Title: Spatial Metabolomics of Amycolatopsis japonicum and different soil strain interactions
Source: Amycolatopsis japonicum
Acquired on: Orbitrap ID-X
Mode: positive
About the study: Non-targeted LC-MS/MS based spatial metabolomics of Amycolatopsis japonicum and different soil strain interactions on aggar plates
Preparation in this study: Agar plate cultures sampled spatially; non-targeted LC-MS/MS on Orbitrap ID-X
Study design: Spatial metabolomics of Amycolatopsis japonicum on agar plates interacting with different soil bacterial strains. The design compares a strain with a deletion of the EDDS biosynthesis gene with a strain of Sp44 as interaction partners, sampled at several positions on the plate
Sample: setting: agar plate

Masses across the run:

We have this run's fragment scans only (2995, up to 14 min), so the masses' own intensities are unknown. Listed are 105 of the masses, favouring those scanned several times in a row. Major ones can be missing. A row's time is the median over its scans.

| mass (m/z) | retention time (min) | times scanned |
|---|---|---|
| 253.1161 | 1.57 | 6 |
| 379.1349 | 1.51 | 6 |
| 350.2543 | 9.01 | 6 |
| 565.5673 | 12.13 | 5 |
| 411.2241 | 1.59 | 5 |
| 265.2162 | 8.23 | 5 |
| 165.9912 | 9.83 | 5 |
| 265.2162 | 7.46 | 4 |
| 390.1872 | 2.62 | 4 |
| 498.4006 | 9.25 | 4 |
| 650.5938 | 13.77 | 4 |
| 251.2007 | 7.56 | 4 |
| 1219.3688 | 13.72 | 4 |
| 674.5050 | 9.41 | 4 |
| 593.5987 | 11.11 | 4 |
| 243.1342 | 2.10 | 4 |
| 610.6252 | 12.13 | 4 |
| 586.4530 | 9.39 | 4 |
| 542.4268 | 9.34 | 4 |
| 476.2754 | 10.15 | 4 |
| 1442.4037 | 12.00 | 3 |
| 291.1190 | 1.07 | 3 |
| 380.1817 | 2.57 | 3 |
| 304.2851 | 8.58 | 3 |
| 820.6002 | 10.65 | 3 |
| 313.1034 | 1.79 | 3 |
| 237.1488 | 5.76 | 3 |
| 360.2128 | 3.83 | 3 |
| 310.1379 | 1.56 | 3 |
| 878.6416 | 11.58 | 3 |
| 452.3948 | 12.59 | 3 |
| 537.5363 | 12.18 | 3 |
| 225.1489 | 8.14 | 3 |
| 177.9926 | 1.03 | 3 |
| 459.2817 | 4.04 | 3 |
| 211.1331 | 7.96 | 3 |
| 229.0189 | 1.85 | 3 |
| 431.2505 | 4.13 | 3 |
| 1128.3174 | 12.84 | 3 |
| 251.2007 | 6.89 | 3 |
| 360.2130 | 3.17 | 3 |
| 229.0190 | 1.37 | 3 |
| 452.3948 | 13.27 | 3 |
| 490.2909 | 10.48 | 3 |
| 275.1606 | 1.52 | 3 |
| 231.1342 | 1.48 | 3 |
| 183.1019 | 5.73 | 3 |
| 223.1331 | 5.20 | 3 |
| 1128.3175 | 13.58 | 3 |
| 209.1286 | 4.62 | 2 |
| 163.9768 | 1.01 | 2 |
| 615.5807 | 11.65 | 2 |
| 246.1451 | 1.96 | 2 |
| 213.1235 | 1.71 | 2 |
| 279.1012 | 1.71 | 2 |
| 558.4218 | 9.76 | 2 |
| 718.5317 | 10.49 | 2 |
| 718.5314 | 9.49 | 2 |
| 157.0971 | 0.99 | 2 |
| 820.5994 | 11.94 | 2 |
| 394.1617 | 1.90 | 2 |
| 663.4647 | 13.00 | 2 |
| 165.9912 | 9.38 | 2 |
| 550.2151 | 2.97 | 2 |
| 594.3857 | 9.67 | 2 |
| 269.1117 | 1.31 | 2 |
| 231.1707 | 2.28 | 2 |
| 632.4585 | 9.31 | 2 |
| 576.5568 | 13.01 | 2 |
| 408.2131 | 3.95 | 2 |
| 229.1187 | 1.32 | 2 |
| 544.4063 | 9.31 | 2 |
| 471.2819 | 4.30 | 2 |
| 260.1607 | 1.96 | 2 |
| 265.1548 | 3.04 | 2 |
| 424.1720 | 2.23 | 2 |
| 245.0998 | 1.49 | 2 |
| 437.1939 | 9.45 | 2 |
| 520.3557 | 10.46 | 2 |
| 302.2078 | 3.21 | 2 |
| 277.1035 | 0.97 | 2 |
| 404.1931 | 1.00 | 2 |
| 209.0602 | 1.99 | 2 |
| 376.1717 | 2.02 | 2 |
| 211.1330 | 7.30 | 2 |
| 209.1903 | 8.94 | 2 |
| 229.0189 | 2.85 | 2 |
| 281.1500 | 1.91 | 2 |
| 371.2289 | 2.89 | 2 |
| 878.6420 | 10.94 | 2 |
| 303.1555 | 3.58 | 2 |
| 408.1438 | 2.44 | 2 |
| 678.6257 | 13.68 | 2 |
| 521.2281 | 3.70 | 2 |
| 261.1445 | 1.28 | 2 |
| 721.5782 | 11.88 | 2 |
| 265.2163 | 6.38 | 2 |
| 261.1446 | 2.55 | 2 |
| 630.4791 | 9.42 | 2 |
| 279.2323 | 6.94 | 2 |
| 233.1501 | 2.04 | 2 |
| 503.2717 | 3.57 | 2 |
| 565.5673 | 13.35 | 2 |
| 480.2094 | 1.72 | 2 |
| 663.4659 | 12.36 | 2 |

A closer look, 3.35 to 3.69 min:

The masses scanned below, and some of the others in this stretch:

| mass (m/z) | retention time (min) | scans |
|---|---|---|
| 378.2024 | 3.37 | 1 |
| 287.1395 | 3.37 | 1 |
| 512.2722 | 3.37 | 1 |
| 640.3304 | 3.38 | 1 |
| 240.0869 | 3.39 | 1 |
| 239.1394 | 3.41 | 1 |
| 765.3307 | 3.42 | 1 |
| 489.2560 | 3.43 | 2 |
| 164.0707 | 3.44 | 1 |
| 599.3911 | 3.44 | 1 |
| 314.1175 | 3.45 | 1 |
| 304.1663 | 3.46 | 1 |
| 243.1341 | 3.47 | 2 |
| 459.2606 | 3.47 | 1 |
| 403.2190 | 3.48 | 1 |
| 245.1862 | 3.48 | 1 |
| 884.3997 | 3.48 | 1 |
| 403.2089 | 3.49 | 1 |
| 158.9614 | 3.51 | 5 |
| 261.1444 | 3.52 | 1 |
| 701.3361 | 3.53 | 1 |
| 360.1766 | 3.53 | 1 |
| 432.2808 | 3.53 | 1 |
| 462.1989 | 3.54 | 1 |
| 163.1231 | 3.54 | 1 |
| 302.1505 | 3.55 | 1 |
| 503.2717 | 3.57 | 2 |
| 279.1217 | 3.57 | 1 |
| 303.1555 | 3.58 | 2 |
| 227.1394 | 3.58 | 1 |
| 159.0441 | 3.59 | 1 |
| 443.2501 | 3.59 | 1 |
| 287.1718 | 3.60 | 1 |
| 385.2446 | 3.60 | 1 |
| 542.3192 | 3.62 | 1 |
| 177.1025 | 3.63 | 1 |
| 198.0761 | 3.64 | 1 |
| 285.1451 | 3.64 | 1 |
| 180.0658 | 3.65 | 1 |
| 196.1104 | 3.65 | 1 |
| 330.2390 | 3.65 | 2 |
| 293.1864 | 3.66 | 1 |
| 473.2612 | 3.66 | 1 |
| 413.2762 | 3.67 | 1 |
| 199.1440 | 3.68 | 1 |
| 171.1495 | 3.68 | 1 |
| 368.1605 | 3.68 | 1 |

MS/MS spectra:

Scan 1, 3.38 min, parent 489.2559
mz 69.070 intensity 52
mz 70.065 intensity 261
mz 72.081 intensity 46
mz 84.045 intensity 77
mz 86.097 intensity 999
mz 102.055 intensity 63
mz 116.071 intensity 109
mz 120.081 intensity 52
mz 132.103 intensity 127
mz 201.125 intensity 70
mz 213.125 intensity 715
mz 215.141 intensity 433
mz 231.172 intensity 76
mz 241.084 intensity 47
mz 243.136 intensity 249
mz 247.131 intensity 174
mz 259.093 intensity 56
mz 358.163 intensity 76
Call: Ion C21H37N4O9+, likely [M+H]+ of C21H36N4O9; structure open. (p = 0.98).
Peaks: 259.093: C10H15N2O6+; 247.131: C13H17N3O2+•; 243.136: C14H17N3O+•; 215.141: C13H17N3+•; 213.125: C13H15N3+•; 132.103: C6H14NO2+; 120.081: C8H10N+; 116.071: C5H10NO2+; 102.055: C4H8NO2+; 86.097: C5H12N+; 84.045: C4H6NO+; 72.081: C4H10N+; 70.065: C4H8N+; 69.070: C5H9+

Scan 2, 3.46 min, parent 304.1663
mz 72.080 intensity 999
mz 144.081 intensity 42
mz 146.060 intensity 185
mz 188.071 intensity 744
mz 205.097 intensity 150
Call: [M+H]+ of C16H21N3O3. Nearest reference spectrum Val-trp, CC(C)C(N)C(=O)NC(Cc1c[nH]c2ccccc12)C(=O)O; the fit is partial, so an isomer is as likely.
Peaks: 205.097: C11H13N2O2+; 188.071: C11H10NO2+; 146.060: C9H8NO+; 144.081: C10H10N+; 72.080: C4H10N+

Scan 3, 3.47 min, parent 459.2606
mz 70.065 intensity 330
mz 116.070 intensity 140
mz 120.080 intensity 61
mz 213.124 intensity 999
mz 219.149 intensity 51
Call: The ion is C24H35N4O5+. (p = 1.00).
Peaks: 219.149: C13H19N2O+; 213.124: C10H17N2O3+; 120.080: C8H10N+; 116.070: C5H10NO2+; 70.065: C4H8N+

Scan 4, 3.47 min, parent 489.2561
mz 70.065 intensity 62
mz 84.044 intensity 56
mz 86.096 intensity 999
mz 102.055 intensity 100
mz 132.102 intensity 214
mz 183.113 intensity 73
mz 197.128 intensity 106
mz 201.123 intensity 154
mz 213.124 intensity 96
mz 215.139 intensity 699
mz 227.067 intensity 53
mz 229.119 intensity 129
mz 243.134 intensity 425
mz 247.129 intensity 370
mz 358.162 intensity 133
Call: Ion C21H37N4O9+, likely [M+H]+ of C21H36N4O9; structure open. (p = 0.98). Class: Polypeptides.
Peaks: 247.129: C10H19N2O5+; 243.134: C11H19N2O4+; 229.119: C10H17N2O4+; 227.067: C9H11N2O5+; 215.139: C10H19N2O3+; 213.124: C10H17N2O3+; 201.123: C9H17N2O3+; 197.128: C10H17N2O2+; 183.113: C9H15N2O2+; 132.102: C6H14NO2+; 102.055: C4H8NO2+; 86.096: C5H12N+; 84.044: C4H6NO+; 70.065: C4H8N+

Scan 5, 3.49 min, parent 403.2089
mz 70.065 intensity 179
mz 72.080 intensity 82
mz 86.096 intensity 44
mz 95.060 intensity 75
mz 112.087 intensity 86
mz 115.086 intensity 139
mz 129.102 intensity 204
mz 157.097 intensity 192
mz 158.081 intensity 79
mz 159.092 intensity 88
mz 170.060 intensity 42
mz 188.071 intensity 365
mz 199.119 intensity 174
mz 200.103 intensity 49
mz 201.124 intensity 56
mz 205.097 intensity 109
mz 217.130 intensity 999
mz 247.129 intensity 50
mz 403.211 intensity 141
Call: Ion formula probably C19H27N6O4+. This scan alone may not settle the call. (p = 0.68).
Peaks: 403.211: C19H27N6O4+ (precursor); 217.130: C8H17N4O3+; 205.097: C11H13N2O2+; 200.103: C8H14N3O3+; 199.119: C8H15N4O2+; 188.071: C11H10NO2+; 170.060: C11H8NO+; 159.092: C10H11N2+; 158.081: C7H12NO3+; 157.097: C7H13N2O2+; 129.102: C6H13N2O+; 115.086: C5H11N2O+; 112.087: C5H10N3+; 95.060: C5H7N2+; 86.096: C5H12N+; 72.080: C4H10N+; 70.065: C4H8N+

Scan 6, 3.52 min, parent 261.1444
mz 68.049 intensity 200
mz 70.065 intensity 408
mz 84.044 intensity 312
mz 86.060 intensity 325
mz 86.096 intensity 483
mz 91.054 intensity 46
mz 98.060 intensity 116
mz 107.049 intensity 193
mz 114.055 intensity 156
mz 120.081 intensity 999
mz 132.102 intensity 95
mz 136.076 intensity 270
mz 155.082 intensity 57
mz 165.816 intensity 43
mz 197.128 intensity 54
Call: The ion is C11H21N2O5+. (p = 1.00).
Peaks: 197.128: C10H17N2O2+; 155.082: C7H11N2O2+; 136.076: C8H10NO+; 132.102: C6H14NO2+; 120.081: C8H10N+; 114.055: C5H8NO2+; 107.049: C7H7O+; 98.060: C5H8NO+; 91.054: C7H7+; 86.096: C5H12N+; 86.060: C4H8NO+; 84.044: C4H6NO+; 70.065: C4H8N+; 68.049: C4H6N+

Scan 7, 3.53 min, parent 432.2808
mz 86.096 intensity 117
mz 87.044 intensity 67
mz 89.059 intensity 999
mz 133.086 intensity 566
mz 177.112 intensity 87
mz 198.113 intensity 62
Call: Likely Nonaethylene glycol, OCCOCCOCCOCCOCCOCCOCCOCCOCCO (C18H38O10, [M+NH4]+). (p = 0.86). Class: Organooxygen compounds.
Peaks: 198.113: C10H16NO3+; 177.112: C8H17O4+ (*CCOCCOCCOCCO); 133.086: C6H13O3+ (*CCOCCOCCO); 89.059: C4H9O2+ (*CCOCCO); 87.044: C4H7O2+
Candidates for C18H38O10 [M+NH4]+, with the chance of each: 86% Nonaethylene glycol, OCCOCCOCCOCCOCCOCCOCCOCCOCCO; 14% something else

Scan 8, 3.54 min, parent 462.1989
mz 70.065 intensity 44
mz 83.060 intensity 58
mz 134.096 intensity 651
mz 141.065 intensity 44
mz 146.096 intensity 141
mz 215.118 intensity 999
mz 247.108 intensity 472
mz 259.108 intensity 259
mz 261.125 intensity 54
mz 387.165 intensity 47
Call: By mass alone: 146.096 C10H12N+, 134.096 C9H12N+, 83.060 C4H7N2+. Candidate ion formulas, none certain: C21H28N5O7+ 0.43. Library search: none.

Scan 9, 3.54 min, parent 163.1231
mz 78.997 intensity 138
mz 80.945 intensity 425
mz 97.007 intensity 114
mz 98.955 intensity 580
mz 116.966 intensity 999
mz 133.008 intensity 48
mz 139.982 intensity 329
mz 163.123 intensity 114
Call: Ion formula probably C10H15N2+. Possibly formed in the source. Some main peaks are unassigned, so the spectrum may be mixed.

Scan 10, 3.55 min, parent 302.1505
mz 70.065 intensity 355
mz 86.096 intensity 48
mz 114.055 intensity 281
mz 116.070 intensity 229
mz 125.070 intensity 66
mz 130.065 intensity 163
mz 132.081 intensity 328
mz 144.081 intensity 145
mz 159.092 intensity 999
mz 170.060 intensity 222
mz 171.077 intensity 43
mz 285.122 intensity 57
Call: [M+H]+ of C16H19N3O3; probably trp-pro, NC(Cc1c[nH]c2ccccc12)C(=O)N1CCCC1C(=O)O or a near isomer. (p = 0.82).
Peaks: 285.122: C16H17N2O3+; 171.077: C7H11N2O3+; 170.060: C11H8NO+; 159.092: C10H11N2+; 144.081: C10H10N+; 132.081: C9H10N+; 130.065: C9H8N+; 125.070: C6H9N2O+; 116.070: C5H10NO2+; 114.055: C5H8NO2+; 86.096: C5H12N+; 70.065: C4H8N+

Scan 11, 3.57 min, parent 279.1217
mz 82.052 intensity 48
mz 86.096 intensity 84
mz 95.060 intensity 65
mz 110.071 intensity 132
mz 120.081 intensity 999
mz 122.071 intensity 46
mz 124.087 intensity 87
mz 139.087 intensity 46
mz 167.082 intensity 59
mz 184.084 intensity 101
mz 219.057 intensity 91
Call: By mass alone: 124.087 C6H10N3+, 120.081 C8H10N+, 110.071 C5H8N3+, 95.060 C5H7N2+, 86.096 C5H12N+. Formula: undetermined. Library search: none.

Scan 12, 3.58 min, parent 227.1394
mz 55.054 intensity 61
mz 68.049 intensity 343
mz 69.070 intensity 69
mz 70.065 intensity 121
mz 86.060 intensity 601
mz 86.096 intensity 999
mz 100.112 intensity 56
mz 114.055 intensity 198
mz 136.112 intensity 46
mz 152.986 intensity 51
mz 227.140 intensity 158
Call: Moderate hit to cyclo(L-Leu-L-4-Hyp), CC(C)CC1NC(=O)C2CC(O)CN2C1=O; C11H18N2O3 as [M+H]+. The formula is firmer than the structure.
Peaks: 227.140: C11H19N2O3+ (precursor); 136.112: C9H14N+; 114.055: C5H8NO2+; 86.096: C5H12N+; 86.060: C4H8NO+; 68.049: C4H6N+

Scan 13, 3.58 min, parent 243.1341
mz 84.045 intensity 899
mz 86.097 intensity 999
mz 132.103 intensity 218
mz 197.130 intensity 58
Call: The ion is C11H19N2O4+. (p = 1.00).
Peaks: 132.103: C6H14NO2+; 86.097: C5H12N+; 84.045: C4H6NO+

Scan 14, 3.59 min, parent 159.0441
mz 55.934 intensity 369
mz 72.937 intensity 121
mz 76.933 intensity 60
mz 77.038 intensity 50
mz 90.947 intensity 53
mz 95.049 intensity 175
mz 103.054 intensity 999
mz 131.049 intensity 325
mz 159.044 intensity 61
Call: Ion C10H7O2+, likely [M+H]+ of C10H6O2; structure open. (p = 0.75).
Peaks: 159.044: C10H7O2+ (precursor); 131.049: C9H7O+; 103.054: C8H7+; 77.038: C6H5+
Candidates for C10H6O2 [M+H]+, with the chance of each: 21% 1,2-Naphthoquinone, O=C1C=Cc2ccccc2C1=O; 18% 1,4-Naphthoquinone, O=C1C=CC(=O)c2ccccc21; 8% azulene-1,8-dione, O=C1C=Cc2ccccc(=O)c21; 6% azulene-1,7-dione, O=C1C=Cc2cccc(=O)cc21; 5% azulene-1,5-dione, O=C1C=Cc2cc(=O)cccc21; 42% something else

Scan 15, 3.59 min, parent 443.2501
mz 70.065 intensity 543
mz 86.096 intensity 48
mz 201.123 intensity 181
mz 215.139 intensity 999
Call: Ion C20H35N4O7+, likely [M+H]+ of C20H34N4O7; structure open. (p = 1.00).
Peaks: 215.139: C10H19N2O3+; 201.123: C9H17N2O3+; 86.096: C5H12N+; 70.065: C4H8N+

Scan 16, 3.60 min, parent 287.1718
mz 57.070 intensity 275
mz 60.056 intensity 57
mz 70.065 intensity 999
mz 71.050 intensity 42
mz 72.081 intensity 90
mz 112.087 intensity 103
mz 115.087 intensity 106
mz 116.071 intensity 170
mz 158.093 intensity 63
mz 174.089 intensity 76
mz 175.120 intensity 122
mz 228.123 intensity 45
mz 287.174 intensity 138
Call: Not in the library, but it fragments like Arg-C5:0 (CCCCC(=O)NC(CCCNC(=N)N)C(=O)O) offset by +27.9949 = +CO. Formula C12H22N4O4, [M+H]+. The formula is firmer than the structure.
Peaks: 287.174: C12H23N4O4+ (precursor); 228.123: C11H18NO4+; 158.093: C6H12N3O2+; 116.071: C5H10NO2+; 115.087: C5H11N2O+; 112.087: C5H10N3+; 72.081: C4H10N+; 71.050: C4H7O+; 70.065: C4H8N+; 57.070: C4H9+

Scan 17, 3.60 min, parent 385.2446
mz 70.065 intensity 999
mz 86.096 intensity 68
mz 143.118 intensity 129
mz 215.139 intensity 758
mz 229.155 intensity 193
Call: Ion C18H33N4O5+, likely [M+H]+ of C18H32N4O5; structure open. (p = 1.00).
Peaks: 229.155: C11H21N2O3+; 215.139: C10H19N2O3+; 143.118: C7H15N2O+; 86.096: C5H12N+; 70.065: C4H8N+
Candidates for C18H32N4O5 [M+H]+, with the chance of each: 13% CCC(C)C(NC(=O)CN)C(=O)N1CCCC1C(=O)NC(C(=O)O)C(C)C (in silico); 5% CC(C)CC(NC(=O)CN)C(=O)N1CCCC1C(=O)NC(C(=O)O)C(C)C (in silico); 82% something else

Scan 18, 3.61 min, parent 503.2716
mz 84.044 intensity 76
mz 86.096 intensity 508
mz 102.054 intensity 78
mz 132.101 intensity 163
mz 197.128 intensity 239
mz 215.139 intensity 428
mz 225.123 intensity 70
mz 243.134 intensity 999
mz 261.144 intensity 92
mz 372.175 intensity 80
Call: Tentatively CC(C)CC(N)C(=O)NC(CCC(=O)O)C(=O)NC(CCC(=O)O)C(=O)NC(CC(C)C)C(=O)O or a related isomer (C22H38N4O9, [M+H]+). (p = 0.52).
Peaks: 372.175: C16H26N3O7+; 261.144: C11H21N2O5+; 243.134: C11H19N2O4+; 225.123: C11H17N2O3+; 215.139: C10H19N2O3+; 197.128: C10H17N2O2+; 132.101: C6H14NO2+; 102.054: C4H8NO2+; 86.096: C5H12N+; 84.044: C4H6NO+
Candidates for C22H38N4O9 [M+H]+, with the chance of each: 28% CC(C)CC(N)C(=O)NC(CCC(=O)O)C(=O)NC(CCC(=O)O)C(=O)NC(CC(C)C)C(=O)O; 72% something else

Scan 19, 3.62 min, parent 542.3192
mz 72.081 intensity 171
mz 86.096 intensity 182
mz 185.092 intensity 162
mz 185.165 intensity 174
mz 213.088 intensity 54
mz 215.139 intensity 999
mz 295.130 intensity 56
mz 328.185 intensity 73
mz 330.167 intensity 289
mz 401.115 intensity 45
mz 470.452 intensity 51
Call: Ion C25H44N5O8+, likely [M+H]+ of C25H43N5O8; structure open. (p = 0.98).
Peaks: 330.167: C16H26O7+•; 215.139: C10H19N2O3+; 213.088: C9H13N2O4+; 185.165: C10H21N2O+; 185.092: C8H13N2O3+; 86.096: C5H12N+; 72.081: C4H10N+
Candidates for C25H43N5O8 [M+H]+, with the chance of each: 6% CCC(C)C(NC(=O)C(N)C(C)C)C(=O)NC(CC(=O)O)C(=O)N1CCCC1C(=O)NC(C(=O)O)C(C)C (in silico); 4% CC(C)CC(NC(=O)C(N)C(C)C)C(=O)NC(CC(=O)O)C(=O)N1CCCC1C(=O)NC(C(=O)O)C(C)C (in silico); 90% something else

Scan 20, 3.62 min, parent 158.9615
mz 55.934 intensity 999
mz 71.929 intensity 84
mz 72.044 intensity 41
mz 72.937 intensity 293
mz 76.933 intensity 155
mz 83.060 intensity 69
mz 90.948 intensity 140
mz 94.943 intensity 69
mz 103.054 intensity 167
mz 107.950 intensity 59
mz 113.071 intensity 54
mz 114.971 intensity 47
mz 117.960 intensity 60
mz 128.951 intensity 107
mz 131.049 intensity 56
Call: Likely salt cluster ion. (p = 0.80)

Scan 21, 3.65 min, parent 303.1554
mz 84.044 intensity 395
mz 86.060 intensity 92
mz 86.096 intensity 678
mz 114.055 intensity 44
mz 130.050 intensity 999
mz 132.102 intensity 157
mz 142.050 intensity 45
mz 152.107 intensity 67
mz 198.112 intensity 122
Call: Ion C13H23N2O6+, likely [M+H]+ of C13H22N2O6; structure open. (p = 1.00). Class: Carboxylic acids and derivatives.
Peaks: 198.112: C10H16NO3+; 152.107: C9H14NO+; 142.050: C6H8NO3+; 132.102: C6H14NO2+; 130.050: C5H8NO3+; 114.055: C5H8NO2+; 86.096: C5H12N+; 86.060: C4H8NO+; 84.044: C4H6NO+
Candidates for C13H22N2O6 [M+H]+, with the chance of each: 19% CC(=O)NC(CCC(=O)NC(CC(C)C)C(=O)O)C(=O)O (in silico); 81% something else

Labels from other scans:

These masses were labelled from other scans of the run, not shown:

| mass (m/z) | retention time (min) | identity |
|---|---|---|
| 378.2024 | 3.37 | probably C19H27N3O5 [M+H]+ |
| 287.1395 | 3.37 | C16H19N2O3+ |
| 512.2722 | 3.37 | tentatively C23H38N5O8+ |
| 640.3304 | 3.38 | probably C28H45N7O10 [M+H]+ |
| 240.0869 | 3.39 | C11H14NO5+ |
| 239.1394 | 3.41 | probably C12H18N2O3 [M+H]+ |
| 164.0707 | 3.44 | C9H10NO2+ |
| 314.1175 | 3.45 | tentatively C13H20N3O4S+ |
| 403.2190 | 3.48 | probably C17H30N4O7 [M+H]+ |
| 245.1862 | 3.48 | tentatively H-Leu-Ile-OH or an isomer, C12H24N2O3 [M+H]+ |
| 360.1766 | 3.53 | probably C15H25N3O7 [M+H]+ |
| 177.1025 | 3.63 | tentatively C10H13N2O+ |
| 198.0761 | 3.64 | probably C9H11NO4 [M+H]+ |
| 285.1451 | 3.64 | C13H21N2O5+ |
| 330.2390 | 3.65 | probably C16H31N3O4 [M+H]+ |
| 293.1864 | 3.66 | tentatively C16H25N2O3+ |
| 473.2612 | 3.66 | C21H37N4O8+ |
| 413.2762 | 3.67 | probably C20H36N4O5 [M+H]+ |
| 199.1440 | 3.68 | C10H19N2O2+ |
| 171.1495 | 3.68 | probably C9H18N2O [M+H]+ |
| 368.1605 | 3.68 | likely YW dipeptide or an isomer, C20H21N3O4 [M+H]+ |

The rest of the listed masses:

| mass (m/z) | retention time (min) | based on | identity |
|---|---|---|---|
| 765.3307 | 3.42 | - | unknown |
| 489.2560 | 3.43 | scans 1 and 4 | probably C21H36N4O9 [M+H]+ |
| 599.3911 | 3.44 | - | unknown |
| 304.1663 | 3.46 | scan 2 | tentatively Val-trp or an isomer, C16H21N3O3 [M+H]+ |
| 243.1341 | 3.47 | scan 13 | C11H19N2O4+ |
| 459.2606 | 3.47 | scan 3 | C24H35N4O5+ |
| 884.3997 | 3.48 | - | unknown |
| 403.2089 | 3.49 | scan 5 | tentatively C19H27N6O4+ |
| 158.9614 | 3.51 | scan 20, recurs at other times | probably a salt cluster ion (perhaps background, or a peak's tail) |
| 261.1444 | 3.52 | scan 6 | C11H21N2O5+ |
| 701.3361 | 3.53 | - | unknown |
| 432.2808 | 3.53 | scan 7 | likely Nonaethylene glycol, C18H38O10 [M+NH4]+, usually a lab contaminant |
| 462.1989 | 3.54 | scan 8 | unknown |
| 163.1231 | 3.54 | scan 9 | tentatively C10H15N2+ (the spectrum may be mixed) |
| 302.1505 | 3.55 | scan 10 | likely trp-pro or an isomer, C16H19N3O3 [M+H]+ |
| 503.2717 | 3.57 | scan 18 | tentatively CC(C)CC(N)C(=O)NC(CCC(=O)O)C(=O)NC(CCC(=O)O)C(=O)NC(CC(C)C)C(=O)O or an isomer, C22H38N4O9 [M+H]+ |
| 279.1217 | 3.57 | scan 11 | unknown |
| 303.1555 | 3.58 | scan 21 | probably C13H22N2O6 [M+H]+ |
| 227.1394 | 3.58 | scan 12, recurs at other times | tentatively cyclo(L-Leu-L-4-Hyp) or an isomer, C11H18N2O3 [M+H]+ (perhaps background, or a peak's tail) |
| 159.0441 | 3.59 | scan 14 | probably C10H6O2 [M+H]+ |
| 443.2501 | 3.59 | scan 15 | probably C20H34N4O7 [M+H]+ |
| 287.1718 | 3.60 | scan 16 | probably C12H22N4O4 [M+H]+ |
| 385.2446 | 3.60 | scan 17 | probably C18H32N4O5 [M+H]+ |
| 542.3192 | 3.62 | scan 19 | probably C25H43N5O8 [M+H]+ |
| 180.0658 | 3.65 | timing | probably [M+H-H2O]+ of the molecule that gives 198.0761 (C9H11NO4) |
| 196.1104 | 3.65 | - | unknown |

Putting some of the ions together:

- At 3.64 min, 2 masses probably come from one molecule, C9H11NO4: 198.0761 [M+H]+ and 180.0658 [M+H-H2O]+.